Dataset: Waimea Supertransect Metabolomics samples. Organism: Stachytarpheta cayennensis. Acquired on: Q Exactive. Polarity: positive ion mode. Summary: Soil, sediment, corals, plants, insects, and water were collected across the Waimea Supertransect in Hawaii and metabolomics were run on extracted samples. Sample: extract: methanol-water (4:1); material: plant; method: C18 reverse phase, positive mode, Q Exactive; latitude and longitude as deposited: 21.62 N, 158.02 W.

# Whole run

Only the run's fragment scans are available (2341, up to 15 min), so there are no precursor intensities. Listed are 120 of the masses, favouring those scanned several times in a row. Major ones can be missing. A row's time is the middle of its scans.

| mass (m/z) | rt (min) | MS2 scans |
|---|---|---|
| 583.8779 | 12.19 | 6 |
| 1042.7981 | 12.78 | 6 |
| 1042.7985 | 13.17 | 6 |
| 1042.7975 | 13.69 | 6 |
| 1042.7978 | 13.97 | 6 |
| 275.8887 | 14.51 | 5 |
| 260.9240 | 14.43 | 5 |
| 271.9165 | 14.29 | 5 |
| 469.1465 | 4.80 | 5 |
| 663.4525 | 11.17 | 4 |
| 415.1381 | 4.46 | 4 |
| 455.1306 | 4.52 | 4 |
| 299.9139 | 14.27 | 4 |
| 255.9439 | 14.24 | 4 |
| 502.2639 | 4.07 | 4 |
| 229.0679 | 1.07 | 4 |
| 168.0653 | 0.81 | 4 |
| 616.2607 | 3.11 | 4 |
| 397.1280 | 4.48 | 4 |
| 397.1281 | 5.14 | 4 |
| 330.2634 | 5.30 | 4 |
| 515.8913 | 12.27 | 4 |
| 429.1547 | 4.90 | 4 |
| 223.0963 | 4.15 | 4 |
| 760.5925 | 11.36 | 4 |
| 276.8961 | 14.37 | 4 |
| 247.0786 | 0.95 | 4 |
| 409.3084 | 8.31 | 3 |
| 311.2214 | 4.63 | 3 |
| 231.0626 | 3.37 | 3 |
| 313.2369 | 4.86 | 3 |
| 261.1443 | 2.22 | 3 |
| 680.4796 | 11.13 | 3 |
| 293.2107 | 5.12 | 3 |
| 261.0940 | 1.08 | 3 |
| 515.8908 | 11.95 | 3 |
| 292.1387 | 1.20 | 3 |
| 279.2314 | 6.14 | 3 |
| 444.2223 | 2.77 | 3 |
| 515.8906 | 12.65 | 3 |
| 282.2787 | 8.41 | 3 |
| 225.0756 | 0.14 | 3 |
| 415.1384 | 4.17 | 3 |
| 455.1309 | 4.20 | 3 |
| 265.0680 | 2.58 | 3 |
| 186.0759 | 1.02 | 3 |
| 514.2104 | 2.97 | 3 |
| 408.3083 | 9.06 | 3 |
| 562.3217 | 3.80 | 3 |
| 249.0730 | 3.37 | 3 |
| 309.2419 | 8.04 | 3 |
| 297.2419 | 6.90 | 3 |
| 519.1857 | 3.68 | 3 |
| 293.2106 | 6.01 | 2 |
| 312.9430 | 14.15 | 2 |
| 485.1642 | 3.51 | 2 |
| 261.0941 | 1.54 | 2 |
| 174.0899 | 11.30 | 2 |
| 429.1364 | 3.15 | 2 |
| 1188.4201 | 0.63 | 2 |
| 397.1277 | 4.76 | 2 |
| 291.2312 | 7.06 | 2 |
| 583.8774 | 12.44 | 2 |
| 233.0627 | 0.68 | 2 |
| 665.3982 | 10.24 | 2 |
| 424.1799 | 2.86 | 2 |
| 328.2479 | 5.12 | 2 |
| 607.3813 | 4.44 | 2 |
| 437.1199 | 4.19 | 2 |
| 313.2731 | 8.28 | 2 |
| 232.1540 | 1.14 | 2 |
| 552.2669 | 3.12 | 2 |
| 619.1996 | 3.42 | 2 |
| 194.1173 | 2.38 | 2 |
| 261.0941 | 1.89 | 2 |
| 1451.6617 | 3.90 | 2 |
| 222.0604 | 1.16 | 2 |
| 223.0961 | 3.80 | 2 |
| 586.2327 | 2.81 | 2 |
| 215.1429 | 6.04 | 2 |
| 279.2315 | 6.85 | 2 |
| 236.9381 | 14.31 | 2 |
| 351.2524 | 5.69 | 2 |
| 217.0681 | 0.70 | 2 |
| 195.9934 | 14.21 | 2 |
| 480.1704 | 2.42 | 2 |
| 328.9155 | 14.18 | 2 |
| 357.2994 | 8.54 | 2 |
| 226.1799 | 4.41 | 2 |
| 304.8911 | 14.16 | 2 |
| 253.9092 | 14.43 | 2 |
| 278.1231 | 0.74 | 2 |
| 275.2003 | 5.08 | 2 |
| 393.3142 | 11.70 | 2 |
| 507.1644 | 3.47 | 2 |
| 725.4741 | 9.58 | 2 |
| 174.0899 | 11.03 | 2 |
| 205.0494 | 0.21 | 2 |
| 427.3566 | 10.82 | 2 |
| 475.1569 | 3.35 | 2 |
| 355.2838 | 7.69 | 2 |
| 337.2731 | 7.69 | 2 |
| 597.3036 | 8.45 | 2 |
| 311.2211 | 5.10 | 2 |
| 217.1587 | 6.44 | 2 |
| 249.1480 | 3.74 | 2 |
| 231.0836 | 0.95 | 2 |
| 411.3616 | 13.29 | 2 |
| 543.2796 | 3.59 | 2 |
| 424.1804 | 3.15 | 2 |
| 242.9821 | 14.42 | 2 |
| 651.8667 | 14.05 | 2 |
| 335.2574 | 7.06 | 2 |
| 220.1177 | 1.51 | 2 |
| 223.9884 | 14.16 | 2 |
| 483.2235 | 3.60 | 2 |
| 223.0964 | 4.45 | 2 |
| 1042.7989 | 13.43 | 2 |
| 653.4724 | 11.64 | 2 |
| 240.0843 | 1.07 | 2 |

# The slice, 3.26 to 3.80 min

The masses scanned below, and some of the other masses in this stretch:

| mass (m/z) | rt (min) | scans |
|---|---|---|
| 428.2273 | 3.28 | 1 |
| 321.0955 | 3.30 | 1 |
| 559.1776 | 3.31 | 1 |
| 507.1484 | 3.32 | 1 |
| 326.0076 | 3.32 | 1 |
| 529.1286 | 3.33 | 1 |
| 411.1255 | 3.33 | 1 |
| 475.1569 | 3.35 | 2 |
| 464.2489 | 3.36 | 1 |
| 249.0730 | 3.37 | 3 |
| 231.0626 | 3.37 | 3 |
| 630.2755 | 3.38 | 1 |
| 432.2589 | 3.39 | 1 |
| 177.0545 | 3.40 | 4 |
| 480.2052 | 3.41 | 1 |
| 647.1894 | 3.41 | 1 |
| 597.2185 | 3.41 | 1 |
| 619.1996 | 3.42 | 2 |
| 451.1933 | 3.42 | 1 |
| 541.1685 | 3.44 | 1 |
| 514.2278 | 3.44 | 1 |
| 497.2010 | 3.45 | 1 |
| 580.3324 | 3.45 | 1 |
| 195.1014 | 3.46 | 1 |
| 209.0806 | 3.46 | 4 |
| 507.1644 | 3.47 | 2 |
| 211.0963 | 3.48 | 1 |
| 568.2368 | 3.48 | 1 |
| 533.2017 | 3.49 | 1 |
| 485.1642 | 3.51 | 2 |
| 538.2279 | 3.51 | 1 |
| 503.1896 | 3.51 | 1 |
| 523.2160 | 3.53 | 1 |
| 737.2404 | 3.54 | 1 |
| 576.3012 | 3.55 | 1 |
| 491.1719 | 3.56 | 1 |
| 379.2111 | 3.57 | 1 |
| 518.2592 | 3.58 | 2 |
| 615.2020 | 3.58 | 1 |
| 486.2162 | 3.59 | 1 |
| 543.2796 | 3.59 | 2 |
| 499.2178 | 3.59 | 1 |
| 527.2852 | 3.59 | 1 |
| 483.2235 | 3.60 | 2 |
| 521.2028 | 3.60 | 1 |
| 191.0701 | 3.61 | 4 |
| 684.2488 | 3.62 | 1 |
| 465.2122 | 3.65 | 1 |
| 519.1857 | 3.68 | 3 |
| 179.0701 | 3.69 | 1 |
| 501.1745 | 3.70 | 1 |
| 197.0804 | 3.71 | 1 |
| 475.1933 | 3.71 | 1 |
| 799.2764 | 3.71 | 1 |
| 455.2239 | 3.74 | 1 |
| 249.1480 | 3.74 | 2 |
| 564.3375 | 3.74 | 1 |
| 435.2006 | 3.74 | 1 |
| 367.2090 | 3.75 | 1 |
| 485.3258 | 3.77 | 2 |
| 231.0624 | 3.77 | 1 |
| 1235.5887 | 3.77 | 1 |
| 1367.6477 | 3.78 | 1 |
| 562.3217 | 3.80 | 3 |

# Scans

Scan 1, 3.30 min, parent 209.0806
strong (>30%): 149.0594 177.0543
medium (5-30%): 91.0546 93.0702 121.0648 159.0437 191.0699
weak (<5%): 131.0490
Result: The ion is C11H13O4+. (p = 1.00).
Assigned peaks: 91.0546 C7H7+ | 93.0702 C7H9+ | 121.0648 C8H9O+ (C3H4O3 lost) | 149.0594 C9H9O2+ (C2H4O2 lost) | 159.0437 C10H7O2+ | 177.0543 C10H9O3+ (CH4O lost) | 191.0699 C11H11O3+ (H2O lost)

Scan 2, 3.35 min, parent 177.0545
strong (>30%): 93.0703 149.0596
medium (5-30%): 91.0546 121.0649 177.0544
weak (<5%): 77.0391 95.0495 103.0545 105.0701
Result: The ion is C10H9O3+. (p = 1.00). Likely class: Benzofurans.
Assigned peaks: 91.0546 C7H7+ (C3H2O3 lost) | 93.0703 C7H9+ (C3O3 lost) | 95.0495 C6H7O+ (C4H2O2 lost) | 121.0649 C8H9O+ (C2O2 lost) | 149.0596 C9H9O2+ (CO lost) | 177.0544 precursor

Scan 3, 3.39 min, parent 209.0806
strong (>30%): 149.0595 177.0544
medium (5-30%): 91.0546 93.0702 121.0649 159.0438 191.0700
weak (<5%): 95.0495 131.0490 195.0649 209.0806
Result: The ion is C11H13O4+. (p = 1.00).
Assigned peaks: 91.0546 C7H7+ | 93.0702 C7H9+ | 121.0649 C8H9O+ (C3H4O3 lost) | 149.0595 C9H9O2+ (C2H4O2 lost) | 159.0438 C10H7O2+ | 177.0544 C10H9O3+ (CH4O lost) | 191.0700 C11H11O3+ (H2O lost) | 209.0806 precursor

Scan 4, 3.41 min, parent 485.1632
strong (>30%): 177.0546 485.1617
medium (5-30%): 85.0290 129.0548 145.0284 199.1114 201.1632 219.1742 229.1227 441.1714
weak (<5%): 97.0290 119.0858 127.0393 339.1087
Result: The ion is C22H29O12+. (p = 0.99).
Assigned peaks: 85.0290 C4H5O2+ | 97.0290 C5H5O2+ | 127.0393 C6H7O3+ | 129.0548 C6H9O3+ | 145.0284 C9H5O2+ | 177.0546 C10H9O3+ | 199.1114 C14H15O+ | 201.1632 C15H21+ | 219.1742 C15H23O+ | 229.1227 C15H17O2+ | 339.1087 C16H19O8+ | 485.1617 precursor

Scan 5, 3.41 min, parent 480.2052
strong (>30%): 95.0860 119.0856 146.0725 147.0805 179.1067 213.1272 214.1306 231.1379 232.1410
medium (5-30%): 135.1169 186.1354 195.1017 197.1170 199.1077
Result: Fragments with one fitting formula: 135.1169 C10H15+, 119.0856 C9H11+, 95.0860 C7H11+.

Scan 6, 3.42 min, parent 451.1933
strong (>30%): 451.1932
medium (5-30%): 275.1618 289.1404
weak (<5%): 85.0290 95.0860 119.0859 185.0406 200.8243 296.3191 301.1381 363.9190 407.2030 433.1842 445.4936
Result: The ion is C21H32NaO9+.

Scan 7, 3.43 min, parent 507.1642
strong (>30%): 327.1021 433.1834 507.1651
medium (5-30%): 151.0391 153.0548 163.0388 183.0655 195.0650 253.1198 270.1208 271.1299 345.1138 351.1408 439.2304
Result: Precursor loses C6H12O6 to 327.1021. Fragments with one fitting formula: 153.0548 C8H9O3+.

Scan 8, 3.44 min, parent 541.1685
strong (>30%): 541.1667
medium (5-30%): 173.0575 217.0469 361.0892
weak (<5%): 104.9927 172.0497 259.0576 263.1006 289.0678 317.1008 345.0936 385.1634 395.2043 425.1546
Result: Ion C26H30NaO11+, likely [M+Na]+ of C26H30O11; structure open. (p = 0.93).
Assigned peaks: 172.0497 C9H9NaO2+• | 173.0575 C9H10NaO2+ | 217.0469 C10H10NaO4+ | 259.0576 C12H12NaO5+ | 289.0678 C13H14NaO6+ | 317.1008 C15H18NaO6+ | 361.0892 C16H18NaO8+ | 385.1634 C20H26NaO6+ | 541.1667 precursor

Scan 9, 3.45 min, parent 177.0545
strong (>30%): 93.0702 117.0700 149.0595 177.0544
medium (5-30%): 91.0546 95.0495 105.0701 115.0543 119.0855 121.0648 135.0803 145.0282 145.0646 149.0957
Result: The ion is C10H9O3+. (p = 1.00).
Assigned peaks: 91.0546 C7H7+ (C3H2O3 lost) | 93.0702 C7H9+ (C3O3 lost) | 95.0495 C6H7O+ (C4H2O2 lost) | 105.0701 C8H9+ (C2O3 lost) | 115.0543 C9H7+ (CH2O3 lost) | 121.0648 C8H9O+ (C2O2 lost) | 145.0282 C9H5O2+ (CH4O lost) | 149.0595 C9H9O2+ (CO lost) | 177.0544 precursor

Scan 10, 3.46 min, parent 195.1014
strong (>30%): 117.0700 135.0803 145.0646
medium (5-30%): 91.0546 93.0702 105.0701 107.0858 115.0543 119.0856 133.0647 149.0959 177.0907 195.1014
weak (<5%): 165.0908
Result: The ion is C11H15O3+. (p = 1.00).
Assigned peaks: 91.0546 C7H7+ | 93.0702 C7H9+ | 105.0701 C8H9+ (C3H6O3 lost) | 107.0858 C8H11+ (C3H4O3 lost) | 115.0543 C9H7+ | 117.0700 C9H9+ (C2H6O3 lost) | 119.0856 C9H11+ (C2H4O3 lost) | 133.0647 C9H9O+ (C2H6O2 lost) | 135.0803 C9H11O+ (C2H4O2 lost) | 145.0646 C10H9O+ | 149.0959 C10H13O+ (CH2O2 lost) | 177.0907 C11H13O2+ (H2O lost) | 195.1014 precursor

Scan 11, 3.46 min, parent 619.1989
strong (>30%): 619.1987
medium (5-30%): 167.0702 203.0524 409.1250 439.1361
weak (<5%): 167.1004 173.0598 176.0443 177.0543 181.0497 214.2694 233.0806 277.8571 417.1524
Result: Ion C28H36NaO14+, likely [M+Na]+ of C28H36O14; structure open. (p = 0.96). Likely class: Lignan glycosides.
Structure candidates for C28H36O14 [M+Na]+, most likely first: COc1cc(C2OC(OC3OC(CO)C(O)C(O)C3O)C3C(c4cc(OC)c(O)c(OC)c4)OCC23)cc(OC)c1O (in silico), p=13% | COc1cc(C(=O)C2COC(c3cc(OC)c(O)c(OC)c3)C2COC2OC(CO)C(O)C(O)C2O)cc(OC)c1O, p=9% | COc1cc(CC2C(=O)OCC2C(OC2OC(CO)C(O)C(O)C2O)c2cc(OC)c(O)c(OC)c2)cc(OC)c1O (in silico), p=3% | none of these, p=75%
Assigned peaks: 167.0702 C9H11O3+ | 173.0598 C11H9O2+ | 176.0443 C8H9NaO3+• | 177.0543 C10H9O3+ | 181.0497 C9H9O4+ | 203.0524 C6H12NaO6+ | 233.0806 C13H13O4+ | 409.1250 C21H22NaO7+ | 417.1524 C20H26NaO8+ | 439.1361 C22H24NaO8+ | 619.1987 precursor

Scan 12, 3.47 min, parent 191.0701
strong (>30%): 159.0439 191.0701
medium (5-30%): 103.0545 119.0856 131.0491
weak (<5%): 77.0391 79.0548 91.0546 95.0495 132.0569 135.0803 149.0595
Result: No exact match. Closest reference: Sinapyl alcohol, COc1cc(C=CCO)cc(OC)c1O ([M+H-H2O]+ 193.0859), shifted by -2.0157 (-H2). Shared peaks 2, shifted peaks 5. That gives C11H11O3+. The link is tentative.
Assigned peaks: 77.0391 C6H5+ | 79.0548 C6H7+ | 91.0546 C7H7+ | 95.0495 C6H7O+ (C5H4O2 lost) | 103.0545 C8H7+ (C3H4O3 lost) | 119.0856 C9H11+ (C2O3 lost) | 131.0491 C9H7O+ (C2H4O2 lost) | 135.0803 C9H11O+ (C2O2 lost) | 149.0595 C9H9O2+ (C2H2O lost) | 159.0439 C10H7O2+ (CH4O lost) | 191.0701 precursor

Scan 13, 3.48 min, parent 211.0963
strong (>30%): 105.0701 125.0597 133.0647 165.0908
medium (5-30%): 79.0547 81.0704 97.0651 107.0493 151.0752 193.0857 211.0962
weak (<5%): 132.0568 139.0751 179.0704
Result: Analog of 1-acetyl-2,4-dimethoxybenzene (COc1ccc(C(C)=O)c(OC)c1); mass difference +30.0106, +CH2O. (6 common, 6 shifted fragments) That gives C11H14O4 ([M+H]+). Treat the relationship as a lead only.
Assigned peaks: 79.0547 C6H7+ | 105.0701 C8H9+ | 107.0493 C7H7O+ | 125.0597 C7H9O2+ (C4H6O2 lost) | 133.0647 C9H9O+ (C2H6O3 lost) | 139.0751 C8H11O2+ (C3H4O2 lost) | 151.0752 C9H11O2+ (C2H4O2 lost) | 165.0908 C10H13O2+ (CH2O2 lost) | 193.0857 C11H13O3+ (H2O lost) | 211.0962 precursor

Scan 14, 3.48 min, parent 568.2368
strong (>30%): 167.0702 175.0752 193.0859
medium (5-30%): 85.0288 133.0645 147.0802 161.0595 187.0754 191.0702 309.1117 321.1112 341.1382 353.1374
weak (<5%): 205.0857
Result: Tentatively COc1cc(C2Oc3c(OC)cc(C=CCO)cc3C2COC2OC(CO)C(O)C(O)C2O)cc(OC)c1O or a related isomer (C27H34O12, [M+NH4]+). (p = 0.52). Likely class: 2-arylbenzofuran flavonoids.
Assigned peaks: 85.0288 C4H5O2+ | 133.0645 C9H9O+ | 147.0802 C10H11O+ | 161.0595 C10H9O2+ | 167.0702 C9H11O3+ | 175.0752 C11H11O2+ | 187.0754 C12H11O2+ | 191.0702 C11H11O3+ | 193.0859 C11H13O3+ | 205.0857 C12H13O3+ | 309.1117 C19H17O4+ | 341.1382 C20H21O5+

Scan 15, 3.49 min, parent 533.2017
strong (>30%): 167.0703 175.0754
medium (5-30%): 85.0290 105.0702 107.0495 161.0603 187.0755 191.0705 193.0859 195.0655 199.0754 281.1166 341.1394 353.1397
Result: Elutes with scan 14, and the two masses fit one molecule, C27H34O12, as [M+NH4]+ there and [M+H-H2O]+ here. Tentatively COc1cc(C2Oc3c(OC)cc(C=CCO)cc3C2COC2OC(CO)C(O)C(O)C2O)cc(OC)c1O or a related isomer (C27H34O12, [M+H-H2O]+). (p = 0.51). Likely class: 2-arylbenzofuran flavonoids.
Assigned peaks: 85.0290 C4H5O2+ | 105.0702 C8H9+ | 107.0495 C7H7O+ | 161.0603 C10H9O2+ | 167.0703 C9H11O3+ | 175.0754 C11H11O2+ | 187.0755 C12H11O2+ | 191.0705 C11H11O3+ | 193.0859 C11H13O3+ | 195.0655 C10H11O4+ | 199.0754 C13H11O2+ | 341.1394 C20H21O5+ | 353.1397 C21H21O5+

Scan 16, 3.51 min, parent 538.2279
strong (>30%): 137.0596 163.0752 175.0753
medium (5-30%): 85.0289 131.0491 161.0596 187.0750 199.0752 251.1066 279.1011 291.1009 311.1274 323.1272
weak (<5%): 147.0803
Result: Tentatively COc1cc(C2Oc3c(OC)cc(C=CCO)cc3C2COC2OC(CO)C(O)C(O)C2O)ccc1O or a related isomer (C26H32O11, [M+NH4]+). (p = 0.52). Likely class: 2-arylbenzofuran flavonoids.
Assigned peaks: 85.0289 C4H5O2+ | 131.0491 C9H7O+ | 137.0596 C8H9O2+ | 147.0803 C10H11O+ | 161.0596 C10H9O2+ | 163.0752 C10H11O2+ | 175.0753 C11H11O2+ | 187.0750 C12H11O2+ | 199.0752 C13H11O2+ | 251.1066 C17H15O2+ | 279.1011 C18H15O3+ | 311.1274 C19H19O4+

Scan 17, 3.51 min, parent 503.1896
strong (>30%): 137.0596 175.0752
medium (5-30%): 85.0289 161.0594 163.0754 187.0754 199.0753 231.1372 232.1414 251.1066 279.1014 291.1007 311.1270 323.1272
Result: Comes out with scan 16, and together they fit one molecule, C26H32O11, as [M+NH4]+ there and [M+H-H2O]+ here. That would make the ion C26H31O10+.
Assigned peaks: 85.0289 C4H5O2+ | 137.0596 C8H9O2+ | 161.0594 C10H9O2+ | 163.0754 C10H11O2+ | 175.0752 C11H11O2+ | 187.0754 C12H11O2+ | 199.0753 C13H11O2+ | 251.1066 C17H15O2+ | 279.1014 C18H15O3+ | 323.1272 C20H19O4+

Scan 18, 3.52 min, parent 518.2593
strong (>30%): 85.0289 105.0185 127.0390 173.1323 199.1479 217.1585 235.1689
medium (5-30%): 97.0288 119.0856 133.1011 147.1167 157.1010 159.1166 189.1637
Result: Ion C24H40NO11+, likely [M+NH4]+ of C24H36O11; structure open. (p = 0.99).
Assigned peaks: 85.0289 C4H5O2+ | 97.0288 C5H5O2+ | 105.0185 C3H5O4+ | 119.0856 C9H11+ | 127.0390 C6H7O3+ | 133.1011 C10H13+ | 147.1167 C11H15+ | 157.1010 C12H13+ | 159.1166 C12H15+ | 173.1323 C13H17+ | 189.1637 C14H21+ | 199.1479 C15H19+ | 217.1585 C15H21O+ | 235.1689 C15H23O2+

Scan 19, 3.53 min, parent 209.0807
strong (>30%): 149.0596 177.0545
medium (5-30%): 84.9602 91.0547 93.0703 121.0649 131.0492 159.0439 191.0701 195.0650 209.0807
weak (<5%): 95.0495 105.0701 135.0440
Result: The ion is C11H13O4+. (p = 1.00).
Assigned peaks: 91.0547 C7H7+ | 93.0703 C7H9+ | 121.0649 C8H9O+ (C3H4O3 lost) | 131.0492 C9H7O+ (C2H6O3 lost) | 135.0440 C8H7O2+ (C3H6O2 lost) | 149.0596 C9H9O2+ (C2H4O2 lost) | 159.0439 C10H7O2+ | 177.0545 C10H9O3+ (CH4O lost) | 191.0701 C11H11O3+ (H2O lost) | 195.0650 C10H11O4+ (CH2 lost) | 209.0807 precursor

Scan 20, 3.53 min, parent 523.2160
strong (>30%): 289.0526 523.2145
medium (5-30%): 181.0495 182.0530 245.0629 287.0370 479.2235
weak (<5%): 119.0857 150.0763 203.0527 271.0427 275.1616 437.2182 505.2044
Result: Appears at about the same time as scan 18, and the two masses fit one molecule, C24H36O11, as [M+NH4]+ there and [M+Na]+ here. The ion is then C24H36NaO11+.
Assigned peaks: 119.0857 C9H11+ | 181.0495 C9H9O4+ | 203.0527 C6H12NaO6+ | 245.0629 C8H14NaO7+ | 271.0427 C9H12NaO8+ | 275.1616 C15H24NaO3+ | 287.0370 C9H12NaO9+ | 289.0526 C9H14NaO9+ | 437.2182 C23H33O8+ (CH3NaO3 lost) | 505.2044 C24H34NaO10+ (H2O lost) | 523.2145 precursor

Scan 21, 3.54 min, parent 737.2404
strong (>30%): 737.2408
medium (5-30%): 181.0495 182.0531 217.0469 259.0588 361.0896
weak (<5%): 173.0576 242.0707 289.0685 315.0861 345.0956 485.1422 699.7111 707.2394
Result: Ion C36H42NaO15+, likely [M+Na]+ of C36H42O15; structure open. (p = 0.84). Likely class: Lignan glycosides.
Assigned peaks: 173.0576 C9H10NaO2+ | 181.0495 C9H9O4+ | 217.0469 C10H10NaO4+ | 242.0707 C16H11NaO+• | 259.0588 C12H12NaO5+ | 289.0685 C13H14NaO6+ | 315.0861 C17H15O6+ | 345.0956 C16H18NaO7+ | 361.0896 C16H18NaO8+ | 485.1422 C23H26NaO10+ | 737.2408 precursor

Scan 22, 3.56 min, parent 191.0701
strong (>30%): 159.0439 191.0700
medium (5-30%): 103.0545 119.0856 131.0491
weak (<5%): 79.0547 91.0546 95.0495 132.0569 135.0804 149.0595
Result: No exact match. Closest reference: Sinapyl alcohol, COc1cc(C=CCO)cc(OC)c1O ([M+H-H2O]+ 193.0859), shifted by -2.0157 (-H2). (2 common, 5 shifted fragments) That gives C11H11O3+. The formula is firmer than the structure.
Assigned peaks: 79.0547 C6H7+ | 91.0546 C7H7+ | 95.0495 C6H7O+ (C5H4O2 lost) | 103.0545 C8H7+ (C3H4O3 lost) | 119.0856 C9H11+ (C2O3 lost) | 131.0491 C9H7O+ (C2H4O2 lost) | 135.0804 C9H11O+ (C2O2 lost) | 149.0595 C9H9O2+ (C2H2O lost) | 159.0439 C10H7O2+ (CH4O lost) | 191.0700 precursor

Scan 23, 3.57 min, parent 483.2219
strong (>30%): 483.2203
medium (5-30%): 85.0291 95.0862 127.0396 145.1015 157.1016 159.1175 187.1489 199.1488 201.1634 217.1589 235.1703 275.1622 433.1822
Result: Appears at about the same time as scan 18, and the two masses fit one molecule, C24H36O11, as [M+NH4]+ there and [M+H-H2O]+ here. So this ion is probably C24H35O10+.
Assigned peaks: 85.0291 C4H5O2+ | 95.0862 C7H11+ | 127.0396 C6H7O3+ | 145.1015 C11H13+ | 157.1016 C12H13+ | 159.1175 C12H15+ | 187.1489 C14H19+ | 199.1488 C15H19+ | 201.1634 C15H21+ | 217.1589 C15H21O+ | 235.1703 C15H23O2+ | 483.2203 precursor

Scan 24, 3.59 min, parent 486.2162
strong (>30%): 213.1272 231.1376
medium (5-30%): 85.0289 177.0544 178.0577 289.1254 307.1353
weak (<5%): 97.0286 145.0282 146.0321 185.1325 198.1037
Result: Fragments with one fitting formula: 85.0289 C4H5O2+.

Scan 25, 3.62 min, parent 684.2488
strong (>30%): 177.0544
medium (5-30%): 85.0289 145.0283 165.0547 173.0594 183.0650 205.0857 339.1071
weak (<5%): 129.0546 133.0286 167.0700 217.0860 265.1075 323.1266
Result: Ion C31H42NO16+, likely [M+NH4]+ of C31H38O16; structure open. (p = 0.96).
Assigned peaks: 85.0289 C4H5O2+ | 129.0546 C6H9O3+ | 133.0286 C8H5O2+ | 145.0283 C9H5O2+ | 165.0547 C9H9O3+ | 167.0700 C9H11O3+ | 173.0594 C11H9O2+ | 177.0544 C10H9O3+ | 183.0650 C9H11O4+ | 205.0857 C12H13O3+ | 339.1071 C16H19O8+

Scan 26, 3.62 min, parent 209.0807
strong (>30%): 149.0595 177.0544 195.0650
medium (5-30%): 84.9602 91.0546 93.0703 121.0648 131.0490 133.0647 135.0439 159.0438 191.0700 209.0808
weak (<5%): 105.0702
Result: The ion is C11H13O4+. (p = 1.00).
Assigned peaks: 91.0546 C7H7+ | 93.0703 C7H9+ | 121.0648 C8H9O+ (C3H4O3 lost) | 131.0490 C9H7O+ (C2H6O3 lost) | 133.0647 C9H9O+ (C2H4O3 lost) | 135.0439 C8H7O2+ (C3H6O2 lost) | 149.0595 C9H9O2+ (C2H4O2 lost) | 159.0438 C10H7O2+ | 177.0544 C10H9O3+ (CH4O lost) | 191.0700 C11H11O3+ (H2O lost) | 195.0650 C10H11O4+ (CH2 lost) | 209.0808 precursor

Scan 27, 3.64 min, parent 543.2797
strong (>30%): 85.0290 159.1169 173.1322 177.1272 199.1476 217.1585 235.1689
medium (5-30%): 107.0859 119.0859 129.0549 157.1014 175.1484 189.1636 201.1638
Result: The ion is C27H43O11+. (p = 0.99).
Assigned peaks: 85.0290 C4H5O2+ | 107.0859 C8H11+ | 119.0859 C9H11+ | 129.0549 C6H9O3+ | 157.1014 C12H13+ | 159.1169 C12H15+ | 173.1322 C13H17+ | 175.1484 C13H19+ | 177.1272 C12H17O+ | 189.1636 C14H21+ | 199.1476 C15H19+ | 201.1638 C15H21+ | 217.1585 C15H21O+ | 235.1689 C15H23O2+

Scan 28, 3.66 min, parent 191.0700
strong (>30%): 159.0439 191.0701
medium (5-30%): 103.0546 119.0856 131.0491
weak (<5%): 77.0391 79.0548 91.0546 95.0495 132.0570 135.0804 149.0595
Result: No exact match. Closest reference: Sinapyl alcohol, COc1cc(C=CCO)cc(OC)c1O ([M+H-H2O]+ 193.0859), shifted by -2.0157 (-H2). 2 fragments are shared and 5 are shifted. That gives C11H11O3+. The link is tentative.
Assigned peaks: 77.0391 C6H5+ | 79.0548 C6H7+ | 91.0546 C7H7+ | 95.0495 C6H7O+ (C5H4O2 lost) | 103.0546 C8H7+ (C3H4O3 lost) | 119.0856 C9H11+ (C2O3 lost) | 131.0491 C9H7O+ (C2H4O2 lost) | 135.0804 C9H11O+ (C2O2 lost) | 149.0595 C9H9O2+ (C2H2O lost) | 159.0439 C10H7O2+ (CH4O lost) | 191.0701 precursor

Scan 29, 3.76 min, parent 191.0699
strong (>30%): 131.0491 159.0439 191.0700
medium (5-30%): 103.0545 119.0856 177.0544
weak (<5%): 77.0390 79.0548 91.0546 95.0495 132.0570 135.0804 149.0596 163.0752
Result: The ion is C11H11O3+. (p = 1.00).
Assigned peaks: 91.0546 C7H7+ | 95.0495 C6H7O+ (C5H4O2 lost) | 103.0545 C8H7+ (C3H4O3 lost) | 119.0856 C9H11+ (C2O3 lost) | 131.0491 C9H7O+ (C2H4O2 lost) | 159.0439 C10H7O2+ (CH4O lost) | 177.0544 C10H9O3+ (CH2 lost) | 191.0700 precursor

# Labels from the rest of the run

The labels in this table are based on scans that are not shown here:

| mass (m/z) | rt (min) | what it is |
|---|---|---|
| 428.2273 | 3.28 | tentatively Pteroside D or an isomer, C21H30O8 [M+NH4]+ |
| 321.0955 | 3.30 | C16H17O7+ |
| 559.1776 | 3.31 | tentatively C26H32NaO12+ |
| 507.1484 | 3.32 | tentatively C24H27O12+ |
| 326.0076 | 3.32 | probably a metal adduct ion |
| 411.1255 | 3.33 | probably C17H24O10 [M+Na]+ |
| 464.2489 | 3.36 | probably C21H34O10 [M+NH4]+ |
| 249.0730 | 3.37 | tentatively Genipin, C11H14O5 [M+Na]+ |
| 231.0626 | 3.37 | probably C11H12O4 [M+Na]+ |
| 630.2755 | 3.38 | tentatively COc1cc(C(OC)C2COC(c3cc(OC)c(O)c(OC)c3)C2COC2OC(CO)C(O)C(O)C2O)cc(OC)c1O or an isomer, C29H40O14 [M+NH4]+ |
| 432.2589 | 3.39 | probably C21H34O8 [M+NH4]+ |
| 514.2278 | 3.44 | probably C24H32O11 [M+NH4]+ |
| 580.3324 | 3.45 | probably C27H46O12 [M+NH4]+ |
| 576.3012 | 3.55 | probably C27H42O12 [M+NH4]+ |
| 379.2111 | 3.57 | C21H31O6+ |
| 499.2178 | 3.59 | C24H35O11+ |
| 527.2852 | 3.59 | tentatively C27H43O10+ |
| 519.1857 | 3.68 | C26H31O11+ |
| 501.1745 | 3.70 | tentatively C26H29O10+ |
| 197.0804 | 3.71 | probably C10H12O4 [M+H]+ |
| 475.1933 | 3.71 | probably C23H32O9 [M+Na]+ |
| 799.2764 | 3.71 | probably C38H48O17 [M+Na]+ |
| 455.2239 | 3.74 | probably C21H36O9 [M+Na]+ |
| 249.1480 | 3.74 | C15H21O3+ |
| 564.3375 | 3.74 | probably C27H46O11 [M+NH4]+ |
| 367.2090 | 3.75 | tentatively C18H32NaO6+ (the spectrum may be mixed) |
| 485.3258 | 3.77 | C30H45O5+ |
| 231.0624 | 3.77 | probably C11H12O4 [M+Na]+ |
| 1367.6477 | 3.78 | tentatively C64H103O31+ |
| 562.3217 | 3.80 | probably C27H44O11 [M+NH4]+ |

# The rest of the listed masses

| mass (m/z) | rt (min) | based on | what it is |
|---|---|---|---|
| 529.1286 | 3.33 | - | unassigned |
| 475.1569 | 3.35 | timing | probably [2M+Na]+ of the molecule that gives 249.0730 (tentatively Genipin) |
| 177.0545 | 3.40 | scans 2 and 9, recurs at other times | C10H9O3+ (perhaps background, or a peak's tail) |
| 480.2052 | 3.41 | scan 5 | unassigned |
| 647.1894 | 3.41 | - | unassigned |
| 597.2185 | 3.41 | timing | probably [M+H]+ of the molecule that gives 619.1996 (C28H36O14) |
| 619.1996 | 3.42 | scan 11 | probably C28H36O14 [M+Na]+ |
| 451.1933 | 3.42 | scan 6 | probably C21H32NaO9+ |
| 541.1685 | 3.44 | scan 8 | probably C26H30O11 [M+Na]+ |
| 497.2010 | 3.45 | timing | probably [M+H]+ of the molecule that gives 514.2278 (C24H32O11) |
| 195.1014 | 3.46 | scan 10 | C11H15O3+ |
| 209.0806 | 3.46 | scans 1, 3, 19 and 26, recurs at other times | C11H13O4+ (perhaps background, or a peak's tail) |
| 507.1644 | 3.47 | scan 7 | unassigned |
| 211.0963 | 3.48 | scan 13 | probably C11H14O4 [M+H]+ |
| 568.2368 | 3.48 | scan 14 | tentatively COc1cc(C2Oc3c(OC)cc(C=CCO)cc3C2COC2OC(CO)C(O)C(O)C2O)cc(OC)c1O or an isomer, C27H34O12 [M+NH4]+ |
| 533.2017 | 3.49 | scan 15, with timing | probably [M+H-H2O]+ of the molecule that gives 568.2368 (C27H34O12) |
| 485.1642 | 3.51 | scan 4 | C22H29O12+ |
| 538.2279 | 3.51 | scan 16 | tentatively COc1cc(C2Oc3c(OC)cc(C=CCO)cc3C2COC2OC(CO)C(O)C(O)C2O)ccc1O or an isomer, C26H32O11 [M+NH4]+ |
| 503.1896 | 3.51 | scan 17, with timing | probably [M+H-H2O]+ of the molecule that gives 538.2279 (C26H32O11) |
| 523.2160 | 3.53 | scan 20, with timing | probably [M+Na]+ of the molecule that gives 518.2592 (C24H36O11) |
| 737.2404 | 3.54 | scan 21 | probably C36H42O15 [M+Na]+ |
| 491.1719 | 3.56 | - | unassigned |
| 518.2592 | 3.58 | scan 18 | probably C24H36O11 [M+NH4]+ |
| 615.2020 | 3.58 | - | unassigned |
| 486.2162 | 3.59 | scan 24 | unassigned |
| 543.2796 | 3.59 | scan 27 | C27H43O11+ |
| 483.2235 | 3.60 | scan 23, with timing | probably [M+H-H2O]+ of the molecule that gives 518.2592 (C24H36O11) |
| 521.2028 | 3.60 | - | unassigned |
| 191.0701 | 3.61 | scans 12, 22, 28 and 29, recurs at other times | C11H11O3+ (perhaps background, or a peak's tail) |
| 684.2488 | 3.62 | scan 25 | probably C31H38O16 [M+NH4]+ |
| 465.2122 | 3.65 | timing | probably [M+H-2H2O]+ of the molecule that gives 518.2592 (C24H36O11) |
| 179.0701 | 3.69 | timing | probably [M+H-H2O]+ of the molecule that gives 197.0804 (C10H12O4) |
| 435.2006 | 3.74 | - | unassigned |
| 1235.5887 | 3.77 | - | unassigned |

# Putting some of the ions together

- At 3.37 min, 2 masses probably come from one molecule, tentatively Genipin (C11H14O5): 249.0730 [M+Na]+ and 475.1569 [2M+Na]+.
- At 3.42 min, 2 masses probably come from one molecule, C28H36O14: 619.1996 [M+Na]+ and 597.2185 [M+H]+.
- At 3.44 min, 2 masses probably come from one molecule, C24H32O11: 514.2278 [M+NH4]+ and 497.2010 [M+H]+.
- At 3.48 min, 2 masses probably come from one molecule, tentatively COc1cc(C2Oc3c(OC)cc(C=CCO)cc3C2COC2OC(CO)C(O)C(O)C2O)cc(OC)c1O or an isomer (C27H34O12): 568.2368 [M+NH4]+ and 533.2017 [M+H-H2O]+.
- At 3.51 min, 2 masses probably come from one molecule, tentatively COc1cc(C2Oc3c(OC)cc(C=CCO)cc3C2COC2OC(CO)C(O)C(O)C2O)ccc1O or an isomer (C26H32O11): 538.2279 [M+NH4]+ and 503.1896 [M+H-H2O]+.
- At 3.58 min, 4 masses probably come from one molecule, C24H36O11: 518.2592 [M+NH4]+, 523.2160 [M+Na]+, 483.2235 [M+H-H2O]+ and 465.2122 [M+H-2H2O]+.
- At 3.71 min, 2 masses probably come from one molecule, C10H12O4: 197.0804 [M+H]+ and 179.0701 [M+H-H2O]+.